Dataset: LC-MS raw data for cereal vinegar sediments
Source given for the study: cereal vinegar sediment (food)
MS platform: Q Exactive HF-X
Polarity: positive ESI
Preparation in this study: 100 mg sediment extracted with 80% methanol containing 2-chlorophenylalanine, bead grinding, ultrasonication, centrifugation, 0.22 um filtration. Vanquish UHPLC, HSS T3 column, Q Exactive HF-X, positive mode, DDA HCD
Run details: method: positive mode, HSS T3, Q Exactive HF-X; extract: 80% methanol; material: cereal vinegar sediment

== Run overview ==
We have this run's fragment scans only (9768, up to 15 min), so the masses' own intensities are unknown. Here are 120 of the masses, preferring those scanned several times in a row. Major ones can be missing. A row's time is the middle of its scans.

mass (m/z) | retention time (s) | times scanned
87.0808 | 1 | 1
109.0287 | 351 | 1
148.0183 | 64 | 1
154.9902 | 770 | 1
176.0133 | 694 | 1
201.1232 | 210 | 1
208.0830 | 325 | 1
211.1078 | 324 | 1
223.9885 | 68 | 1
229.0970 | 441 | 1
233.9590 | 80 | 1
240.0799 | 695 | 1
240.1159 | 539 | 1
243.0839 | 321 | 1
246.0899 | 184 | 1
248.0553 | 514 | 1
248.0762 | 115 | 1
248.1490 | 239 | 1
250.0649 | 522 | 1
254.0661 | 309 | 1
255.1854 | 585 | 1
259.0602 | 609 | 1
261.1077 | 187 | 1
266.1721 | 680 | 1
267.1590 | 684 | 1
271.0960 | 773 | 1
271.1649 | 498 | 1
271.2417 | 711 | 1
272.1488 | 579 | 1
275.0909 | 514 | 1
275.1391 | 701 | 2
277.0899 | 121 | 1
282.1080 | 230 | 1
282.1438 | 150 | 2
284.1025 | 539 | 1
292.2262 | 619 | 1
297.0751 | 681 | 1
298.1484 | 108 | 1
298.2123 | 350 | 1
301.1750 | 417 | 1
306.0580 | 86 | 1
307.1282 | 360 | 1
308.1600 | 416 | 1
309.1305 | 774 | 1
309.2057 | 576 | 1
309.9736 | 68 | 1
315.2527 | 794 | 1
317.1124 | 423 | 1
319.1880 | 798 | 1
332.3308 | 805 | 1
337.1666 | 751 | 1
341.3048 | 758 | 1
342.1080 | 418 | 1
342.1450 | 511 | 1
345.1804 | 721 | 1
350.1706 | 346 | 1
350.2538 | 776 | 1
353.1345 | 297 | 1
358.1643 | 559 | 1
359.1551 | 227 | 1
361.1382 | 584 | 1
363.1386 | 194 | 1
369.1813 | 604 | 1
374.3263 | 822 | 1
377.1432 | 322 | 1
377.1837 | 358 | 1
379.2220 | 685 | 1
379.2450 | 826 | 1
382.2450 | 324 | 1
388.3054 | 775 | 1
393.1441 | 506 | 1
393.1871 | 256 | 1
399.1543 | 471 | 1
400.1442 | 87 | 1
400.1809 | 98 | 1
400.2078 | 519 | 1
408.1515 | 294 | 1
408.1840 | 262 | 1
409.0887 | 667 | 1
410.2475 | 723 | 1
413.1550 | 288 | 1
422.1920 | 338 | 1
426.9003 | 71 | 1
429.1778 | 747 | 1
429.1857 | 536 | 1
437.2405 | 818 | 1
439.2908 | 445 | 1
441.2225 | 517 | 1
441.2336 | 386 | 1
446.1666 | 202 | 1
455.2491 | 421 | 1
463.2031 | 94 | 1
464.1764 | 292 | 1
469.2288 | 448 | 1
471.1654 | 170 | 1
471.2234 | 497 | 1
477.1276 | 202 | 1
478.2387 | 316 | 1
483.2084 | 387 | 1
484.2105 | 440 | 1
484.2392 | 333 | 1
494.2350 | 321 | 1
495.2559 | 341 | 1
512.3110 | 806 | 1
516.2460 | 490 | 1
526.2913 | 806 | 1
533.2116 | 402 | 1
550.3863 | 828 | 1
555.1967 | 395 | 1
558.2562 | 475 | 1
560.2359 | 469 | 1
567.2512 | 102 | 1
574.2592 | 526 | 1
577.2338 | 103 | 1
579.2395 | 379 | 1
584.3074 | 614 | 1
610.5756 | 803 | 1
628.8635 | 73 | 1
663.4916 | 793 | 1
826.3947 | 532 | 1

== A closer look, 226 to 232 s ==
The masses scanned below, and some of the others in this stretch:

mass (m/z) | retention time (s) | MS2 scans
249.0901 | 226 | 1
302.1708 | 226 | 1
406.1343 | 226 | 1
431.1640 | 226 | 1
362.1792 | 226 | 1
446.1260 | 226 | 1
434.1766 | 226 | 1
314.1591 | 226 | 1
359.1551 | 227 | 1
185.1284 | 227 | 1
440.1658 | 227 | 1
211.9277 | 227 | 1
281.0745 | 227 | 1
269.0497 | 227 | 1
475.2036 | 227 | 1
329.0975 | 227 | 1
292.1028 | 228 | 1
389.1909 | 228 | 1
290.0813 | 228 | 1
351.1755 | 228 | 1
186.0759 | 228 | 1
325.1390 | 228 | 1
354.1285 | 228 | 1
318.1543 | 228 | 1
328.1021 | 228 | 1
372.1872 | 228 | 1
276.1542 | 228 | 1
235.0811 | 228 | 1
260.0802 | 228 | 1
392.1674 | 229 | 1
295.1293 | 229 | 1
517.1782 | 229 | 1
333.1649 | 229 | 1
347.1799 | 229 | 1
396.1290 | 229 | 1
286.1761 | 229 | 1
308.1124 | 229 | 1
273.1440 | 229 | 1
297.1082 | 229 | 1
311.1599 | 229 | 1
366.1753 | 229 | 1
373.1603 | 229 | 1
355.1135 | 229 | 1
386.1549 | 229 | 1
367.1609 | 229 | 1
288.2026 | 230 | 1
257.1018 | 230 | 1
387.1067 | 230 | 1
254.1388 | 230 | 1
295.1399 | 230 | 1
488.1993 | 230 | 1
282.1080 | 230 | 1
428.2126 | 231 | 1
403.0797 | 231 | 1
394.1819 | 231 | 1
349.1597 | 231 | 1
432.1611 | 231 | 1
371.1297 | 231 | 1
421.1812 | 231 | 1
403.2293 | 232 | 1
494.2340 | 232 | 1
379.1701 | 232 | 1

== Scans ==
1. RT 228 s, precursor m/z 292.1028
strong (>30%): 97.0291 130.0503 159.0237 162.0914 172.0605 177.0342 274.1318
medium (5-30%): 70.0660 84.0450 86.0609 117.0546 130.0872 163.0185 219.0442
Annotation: Ion formula probably C11H18NO8+.
Annotated peaks:
- 172.0605 C7H10NO4+
- 162.0914 C10H12NO+
- 130.0872 C6H12NO2+
- 130.0503 C5H8NO3+
- 117.0546 C5H9O3+
- 97.0291 C5H5O2+
- 86.0609 C4H8NO+
- 84.0450 C4H6NO+
- 70.0660 C4H8N+

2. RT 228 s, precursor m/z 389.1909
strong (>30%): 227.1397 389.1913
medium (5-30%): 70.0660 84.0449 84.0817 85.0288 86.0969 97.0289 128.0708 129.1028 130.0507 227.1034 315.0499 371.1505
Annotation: Mass differences fit C6H10O5 to 227.1397. Low-mass fragments fit 130.0507 C5H8NO3+, 129.1028 C6H13N2O+, 128.0708 C6H10NO2+, 97.0289 C5H5O2+, 86.0969 C5H12N+, 85.0288 C4H5O2+, 84.0449 C4H6NO+. No confident formula. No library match.

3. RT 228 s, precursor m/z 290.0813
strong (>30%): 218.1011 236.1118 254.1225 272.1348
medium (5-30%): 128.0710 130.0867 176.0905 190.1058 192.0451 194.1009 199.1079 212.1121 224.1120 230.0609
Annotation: Low-mass fragments fit 130.0867 C6H12NO2+, 128.0710 C6H10NO2+. No confident formula. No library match.

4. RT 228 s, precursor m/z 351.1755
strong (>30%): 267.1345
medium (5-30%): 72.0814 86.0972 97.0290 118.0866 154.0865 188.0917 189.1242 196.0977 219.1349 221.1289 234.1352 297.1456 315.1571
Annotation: C14H27N2O8+; most likely C14H26N2O8 as [M+H]+. No structure assigned.
Annotated peaks:
- 315.1571 C14H23N2O6+
- 297.1456 C14H21N2O5+
- 267.1345 C13H19N2O4+
- 234.1352 C10H20NO5+
- 221.1289 C12H17N2O2+
- 219.1349 C9H19N2O4+
- 189.1242 C8H17N2O3+
- 188.0917 C8H14NO4+
- 154.0865 C8H12NO2+
- 118.0866 C5H12NO2+
- 97.0290 C5H5O2+
- 86.0972 C5H12N+
- 72.0814 C4H10N+

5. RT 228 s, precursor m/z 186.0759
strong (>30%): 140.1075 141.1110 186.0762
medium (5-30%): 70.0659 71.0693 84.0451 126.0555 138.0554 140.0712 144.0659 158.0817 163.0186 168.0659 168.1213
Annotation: C8H12NO4+; most likely C8H11NO4 as [M+H]+. No structure assigned.

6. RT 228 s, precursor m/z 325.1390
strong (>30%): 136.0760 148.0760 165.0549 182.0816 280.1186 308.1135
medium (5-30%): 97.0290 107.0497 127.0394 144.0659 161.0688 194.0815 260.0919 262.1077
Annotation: Ion formula C15H21N2O6+; adduct and structure open.
Annotated peaks:
- 308.1135 C15H18NO6+
- 280.1186 C14H18NO5+
- 262.1077 C14H16NO4+
- 260.0919 C14H14NO4+
- 194.0815 C10H12NO3+
- 182.0816 C9H12NO3+
- 165.0549 C9H9O3+
- 148.0760 C9H10NO+
- 144.0659 C6H10NO3+
- 136.0760 C8H10NO+
- 127.0394 C6H7O3+
- 107.0497 C7H7O+
- 97.0290 C5H5O2+

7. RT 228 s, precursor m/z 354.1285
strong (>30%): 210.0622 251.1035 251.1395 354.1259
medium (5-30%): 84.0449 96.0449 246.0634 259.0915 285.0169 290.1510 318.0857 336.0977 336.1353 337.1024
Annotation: Low-mass fragments fit 96.0449 C5H6NO+, 84.0449 C4H6NO+. Tentative formulas, best first: C15H20N3O7+ 0.45. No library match.

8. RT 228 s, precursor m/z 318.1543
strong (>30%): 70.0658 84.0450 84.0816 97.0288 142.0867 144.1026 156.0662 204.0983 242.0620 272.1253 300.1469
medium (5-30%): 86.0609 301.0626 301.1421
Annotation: Low-mass fragments fit 156.0662 C7H10NO3+, 144.1026 C7H14NO2+, 142.0867 C7H12NO2+, 97.0288 C5H5O2+, 86.0609 C4H8NO+, 84.0816 C5H10N+, 84.0450 C4H6NO+, 70.0658 C4H8N+. No confident formula. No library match.

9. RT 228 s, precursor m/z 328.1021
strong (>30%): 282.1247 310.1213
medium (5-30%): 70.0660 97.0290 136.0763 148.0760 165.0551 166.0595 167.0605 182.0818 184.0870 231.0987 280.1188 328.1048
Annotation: Low-mass fragments fit 136.0763 C8H10NO+, 97.0290 C5H5O2+. No confident formula. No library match.

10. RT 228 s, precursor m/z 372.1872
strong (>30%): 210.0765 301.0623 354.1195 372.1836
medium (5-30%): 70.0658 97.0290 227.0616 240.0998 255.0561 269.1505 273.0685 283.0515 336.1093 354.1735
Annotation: Low-mass fragments fit 97.0290 C5H5O2+, 70.0658 C4H8N+. No confident formula. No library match.

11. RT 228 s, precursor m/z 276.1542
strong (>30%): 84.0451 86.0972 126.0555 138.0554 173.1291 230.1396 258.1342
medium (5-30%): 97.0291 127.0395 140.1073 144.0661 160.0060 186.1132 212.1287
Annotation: Ion formula probably C11H22N3O5+.
Annotated peaks:
- 186.1132 C9H16NO3+
- 173.1291 C8H17N2O2+
- 144.0661 C6H10NO3+
- 140.1073 C8H14NO+
- 138.0554 C7H8NO2+
- 127.0395 C6H7O3+
- 126.0555 C6H8NO2+
- 97.0291 C5H5O2+
- 86.0972 C5H12N+
- 84.0451 C4H6NO+

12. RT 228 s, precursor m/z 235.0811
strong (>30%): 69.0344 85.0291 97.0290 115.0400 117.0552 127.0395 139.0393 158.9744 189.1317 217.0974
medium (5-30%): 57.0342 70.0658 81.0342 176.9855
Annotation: Low-mass fragments fit 127.0395 C6H7O3+, 117.0552 C5H9O3+, 115.0400 C5H7O3+, 97.0290 C5H5O2+, 85.0291 C4H5O2+, 81.0342 C5H5O+, 70.0658 C4H8N+, 57.0342 C3H5O+. No confident formula. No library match.

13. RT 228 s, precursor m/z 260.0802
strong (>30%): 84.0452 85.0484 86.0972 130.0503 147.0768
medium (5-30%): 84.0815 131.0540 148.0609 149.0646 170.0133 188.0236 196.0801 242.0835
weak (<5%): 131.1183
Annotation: Low-mass fragments fit 147.0768 C5H11N2O3+, 130.0503 C5H8NO3+, 86.0972 C5H12N+, 84.0815 C5H10N+, 84.0452 C4H6NO+. No confident formula. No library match.

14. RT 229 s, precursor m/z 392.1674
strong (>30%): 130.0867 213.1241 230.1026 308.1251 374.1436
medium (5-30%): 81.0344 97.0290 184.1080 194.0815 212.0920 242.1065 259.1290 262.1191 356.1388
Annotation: Low-mass fragments fit 130.0867 C6H12NO2+, 97.0290 C5H5O2+. No confident formula. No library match.

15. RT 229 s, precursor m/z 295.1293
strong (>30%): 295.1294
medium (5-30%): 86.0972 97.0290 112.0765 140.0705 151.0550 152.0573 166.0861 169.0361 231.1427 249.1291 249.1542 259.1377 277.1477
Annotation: Low-mass fragments fit 112.0765 C6H10NO+, 97.0290 C5H5O2+, 86.0972 C5H12N+. No confident formula. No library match.

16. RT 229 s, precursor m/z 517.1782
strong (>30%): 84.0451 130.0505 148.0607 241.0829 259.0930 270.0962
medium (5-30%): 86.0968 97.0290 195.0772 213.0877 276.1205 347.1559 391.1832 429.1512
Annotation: Ion formula probably C20H29N4O12+.
Annotated peaks:
- 429.1512 C18H25N2O10+
- 276.1205 C10H18N3O6+
- 259.0930 C10H15N2O6+
- 241.0829 C10H13N2O5+
- 213.0877 C9H13N2O4+
- 195.0772 C9H11N2O3+
- 148.0607 C5H10NO4+
- 130.0505 C5H8NO3+
- 97.0290 C5H5O2+
- 86.0968 C5H12N+
- 84.0451 C4H6NO+

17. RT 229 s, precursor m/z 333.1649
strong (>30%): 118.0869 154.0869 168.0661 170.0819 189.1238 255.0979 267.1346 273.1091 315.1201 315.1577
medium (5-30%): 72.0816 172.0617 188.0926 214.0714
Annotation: Ion formula probably C14H25N2O7+.
Annotated peaks:
- 273.1091 C11H17N2O6+
- 267.1346 C13H19N2O4+
- 255.0979 C11H15N2O5+
- 214.0714 C9H12NO5+
- 189.1238 C8H17N2O3+
- 188.0926 C8H14NO4+
- 172.0617 C7H10NO4+
- 170.0819 C8H12NO3+
- 168.0661 C8H10NO3+
- 154.0869 C8H12NO2+
- 118.0869 C5H12NO2+
- 72.0816 C4H10N+

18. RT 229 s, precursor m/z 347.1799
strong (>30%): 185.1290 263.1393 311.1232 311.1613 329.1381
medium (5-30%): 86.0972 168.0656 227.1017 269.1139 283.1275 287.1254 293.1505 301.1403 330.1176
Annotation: Ion formula probably C15H27N2O7+.
Annotated peaks:
- 311.1613 C15H23N2O5+
- 301.1403 C13H21N2O6+
- 293.1505 C15H21N2O4+
- 287.1254 C12H19N2O6+
- 269.1139 C12H17N2O5+
- 263.1393 C14H19N2O3+
- 185.1290 C9H17N2O2+
- 168.0656 C8H10NO3+
- 86.0972 C5H12N+

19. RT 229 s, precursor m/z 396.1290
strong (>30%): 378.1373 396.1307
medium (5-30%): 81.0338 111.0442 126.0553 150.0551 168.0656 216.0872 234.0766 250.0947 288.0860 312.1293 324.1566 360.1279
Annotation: Mass differences fit C6H10O5 to 234.0766. Low-mass fragments fit 150.0551 C8H8NO2+, 126.0553 C6H8NO2+, 111.0442 C6H7O2+, 81.0338 C5H5O+. No confident formula. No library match.

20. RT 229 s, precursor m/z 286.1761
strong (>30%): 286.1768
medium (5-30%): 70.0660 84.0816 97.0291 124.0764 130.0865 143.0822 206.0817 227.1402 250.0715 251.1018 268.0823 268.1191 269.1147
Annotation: Low-mass fragments fit 143.0822 C6H11N2O2+, 130.0865 C6H12NO2+, 124.0764 C7H10NO+, 97.0291 C5H5O2+, 84.0816 C5H10N+. No confident formula. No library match.

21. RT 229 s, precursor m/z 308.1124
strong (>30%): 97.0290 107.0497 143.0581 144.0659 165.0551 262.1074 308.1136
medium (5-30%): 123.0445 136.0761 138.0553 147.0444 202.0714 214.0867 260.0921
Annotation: Ion formula C15H18NO6+; adduct and structure open.
Annotated peaks:
- 308.1136 C15H18NO6+ precursor
- 260.0921 C14H14NO4+
- 214.0867 C13H12NO2+
- 202.0714 C8H12NO5+
- 165.0551 C9H9O3+
- 147.0444 C9H7O2+
- 144.0659 C6H10NO3+
- 138.0553 C7H8NO2+
- 136.0761 C8H10NO+
- 123.0445 C7H7O2+
- 107.0497 C7H7O+
- 97.0290 C5H5O2+

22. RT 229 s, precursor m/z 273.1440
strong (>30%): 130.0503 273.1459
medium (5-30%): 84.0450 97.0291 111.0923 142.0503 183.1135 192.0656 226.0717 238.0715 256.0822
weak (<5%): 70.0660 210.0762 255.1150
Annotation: Ion formula probably C12H21N2O5+. This ion alone may not settle the call.
Annotated peaks:
- 273.1459 C12H21N2O5+ precursor
- 210.0762 C10H12NO4+
- 192.0656 C10H10NO3+
- 183.1135 C9H15N2O2+
- 142.0503 C6H8NO3+
- 130.0503 C5H8NO3+
- 111.0923 C6H11N2+
- 97.0291 C5H5O2+
- 84.0450 C4H6NO+
- 70.0660 C4H8N+

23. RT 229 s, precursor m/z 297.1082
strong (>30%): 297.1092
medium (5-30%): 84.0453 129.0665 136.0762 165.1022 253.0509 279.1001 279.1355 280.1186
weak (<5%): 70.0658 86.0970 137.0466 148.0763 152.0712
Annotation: Mass differences fit H2O to 279.1001. Low-mass fragments fit 152.0712 C8H10NO2+, 137.0466 C5H5N4O+, 136.0762 C8H10NO+, 129.0665 C5H9N2O2+, 86.0970 C5H12N+, 84.0453 C4H6NO+, 70.0658 C4H8N+. No confident formula. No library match.

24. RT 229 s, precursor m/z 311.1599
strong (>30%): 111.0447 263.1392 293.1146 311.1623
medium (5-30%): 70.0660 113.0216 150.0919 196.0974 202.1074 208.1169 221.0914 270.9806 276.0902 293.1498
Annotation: Low-mass fragments fit 150.0919 C9H12NO+, 111.0447 C6H7O2+. No confident formula. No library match.

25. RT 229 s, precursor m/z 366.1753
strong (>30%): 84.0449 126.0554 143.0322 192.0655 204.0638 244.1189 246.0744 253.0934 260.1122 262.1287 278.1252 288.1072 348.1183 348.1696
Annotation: Ion formula probably C15H28NO9+.
Annotated peaks:
- 278.1252 C11H20NO7+
- 262.1287 C11H20NO6+
- 253.0934 C9H17O8+
- 246.0744 C10H14O7+•
- 244.1189 C11H18NO5+
- 192.0655 C10H10NO3+
- 126.0554 C6H8NO2+
- 84.0449 C4H6NO+

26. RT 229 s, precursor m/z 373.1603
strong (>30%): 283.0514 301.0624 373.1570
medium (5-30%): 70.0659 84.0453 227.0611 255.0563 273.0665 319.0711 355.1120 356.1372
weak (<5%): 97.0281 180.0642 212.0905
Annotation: Low-mass fragments fit 84.0453 C4H6NO+, 70.0659 C4H8N+. No confident formula. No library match.

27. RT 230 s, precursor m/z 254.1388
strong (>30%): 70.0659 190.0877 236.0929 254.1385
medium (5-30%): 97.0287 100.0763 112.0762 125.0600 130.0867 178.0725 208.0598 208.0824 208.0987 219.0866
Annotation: Ion formula probably C13H20NO4+. This ion alone may not settle the call.

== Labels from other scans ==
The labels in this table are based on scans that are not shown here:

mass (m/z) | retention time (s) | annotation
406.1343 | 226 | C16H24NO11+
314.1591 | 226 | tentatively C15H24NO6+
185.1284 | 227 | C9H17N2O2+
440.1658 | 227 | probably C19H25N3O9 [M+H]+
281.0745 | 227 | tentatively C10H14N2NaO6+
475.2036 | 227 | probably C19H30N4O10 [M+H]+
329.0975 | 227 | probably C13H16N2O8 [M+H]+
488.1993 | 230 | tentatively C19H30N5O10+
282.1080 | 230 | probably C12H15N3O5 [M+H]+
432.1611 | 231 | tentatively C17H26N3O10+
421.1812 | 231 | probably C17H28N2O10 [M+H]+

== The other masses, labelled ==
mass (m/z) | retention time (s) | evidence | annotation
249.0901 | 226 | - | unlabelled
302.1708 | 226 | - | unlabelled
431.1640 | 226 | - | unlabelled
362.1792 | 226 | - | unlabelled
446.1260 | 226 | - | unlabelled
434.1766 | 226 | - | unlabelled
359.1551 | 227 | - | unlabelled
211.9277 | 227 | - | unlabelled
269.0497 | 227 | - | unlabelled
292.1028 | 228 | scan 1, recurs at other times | tentatively C11H18NO8+ (perhaps background, or a peak's tail)
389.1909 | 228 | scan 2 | unlabelled
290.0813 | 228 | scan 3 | unlabelled
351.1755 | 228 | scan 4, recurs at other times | probably C14H26N2O8 [M+H]+ (perhaps background, or a peak's tail)
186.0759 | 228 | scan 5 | probably C8H11NO4 [M+H]+
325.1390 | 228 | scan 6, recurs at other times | C15H21N2O6+ (perhaps background, or a peak's tail)
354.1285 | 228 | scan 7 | unlabelled
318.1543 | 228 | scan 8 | unlabelled
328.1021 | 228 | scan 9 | unlabelled
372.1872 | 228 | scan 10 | unlabelled
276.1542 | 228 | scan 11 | tentatively C11H22N3O5+
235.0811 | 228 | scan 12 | unlabelled
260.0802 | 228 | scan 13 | unlabelled
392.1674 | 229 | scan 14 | unlabelled
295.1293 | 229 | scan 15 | unlabelled
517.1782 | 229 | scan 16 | tentatively C20H29N4O12+
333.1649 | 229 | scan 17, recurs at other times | tentatively C14H25N2O7+ (perhaps background, or a peak's tail)
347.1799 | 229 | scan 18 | tentatively C15H27N2O7+
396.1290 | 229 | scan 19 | unlabelled
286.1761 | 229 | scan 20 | unlabelled
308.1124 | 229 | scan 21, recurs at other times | C15H18NO6+ (perhaps background, or a peak's tail)
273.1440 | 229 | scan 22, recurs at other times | tentatively C12H21N2O5+ (perhaps background, or a peak's tail)
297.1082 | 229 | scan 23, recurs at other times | unlabelled (perhaps background, or a peak's tail)
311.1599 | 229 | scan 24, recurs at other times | unlabelled (perhaps background, or a peak's tail)
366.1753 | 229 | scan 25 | tentatively C15H28NO9+
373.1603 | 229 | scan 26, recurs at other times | unlabelled (perhaps background, or a peak's tail)
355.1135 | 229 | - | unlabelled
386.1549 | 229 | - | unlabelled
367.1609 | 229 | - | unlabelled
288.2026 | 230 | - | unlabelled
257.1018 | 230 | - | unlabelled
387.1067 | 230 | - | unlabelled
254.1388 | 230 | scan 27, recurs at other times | tentatively C13H20NO4+ (perhaps background, or a peak's tail)
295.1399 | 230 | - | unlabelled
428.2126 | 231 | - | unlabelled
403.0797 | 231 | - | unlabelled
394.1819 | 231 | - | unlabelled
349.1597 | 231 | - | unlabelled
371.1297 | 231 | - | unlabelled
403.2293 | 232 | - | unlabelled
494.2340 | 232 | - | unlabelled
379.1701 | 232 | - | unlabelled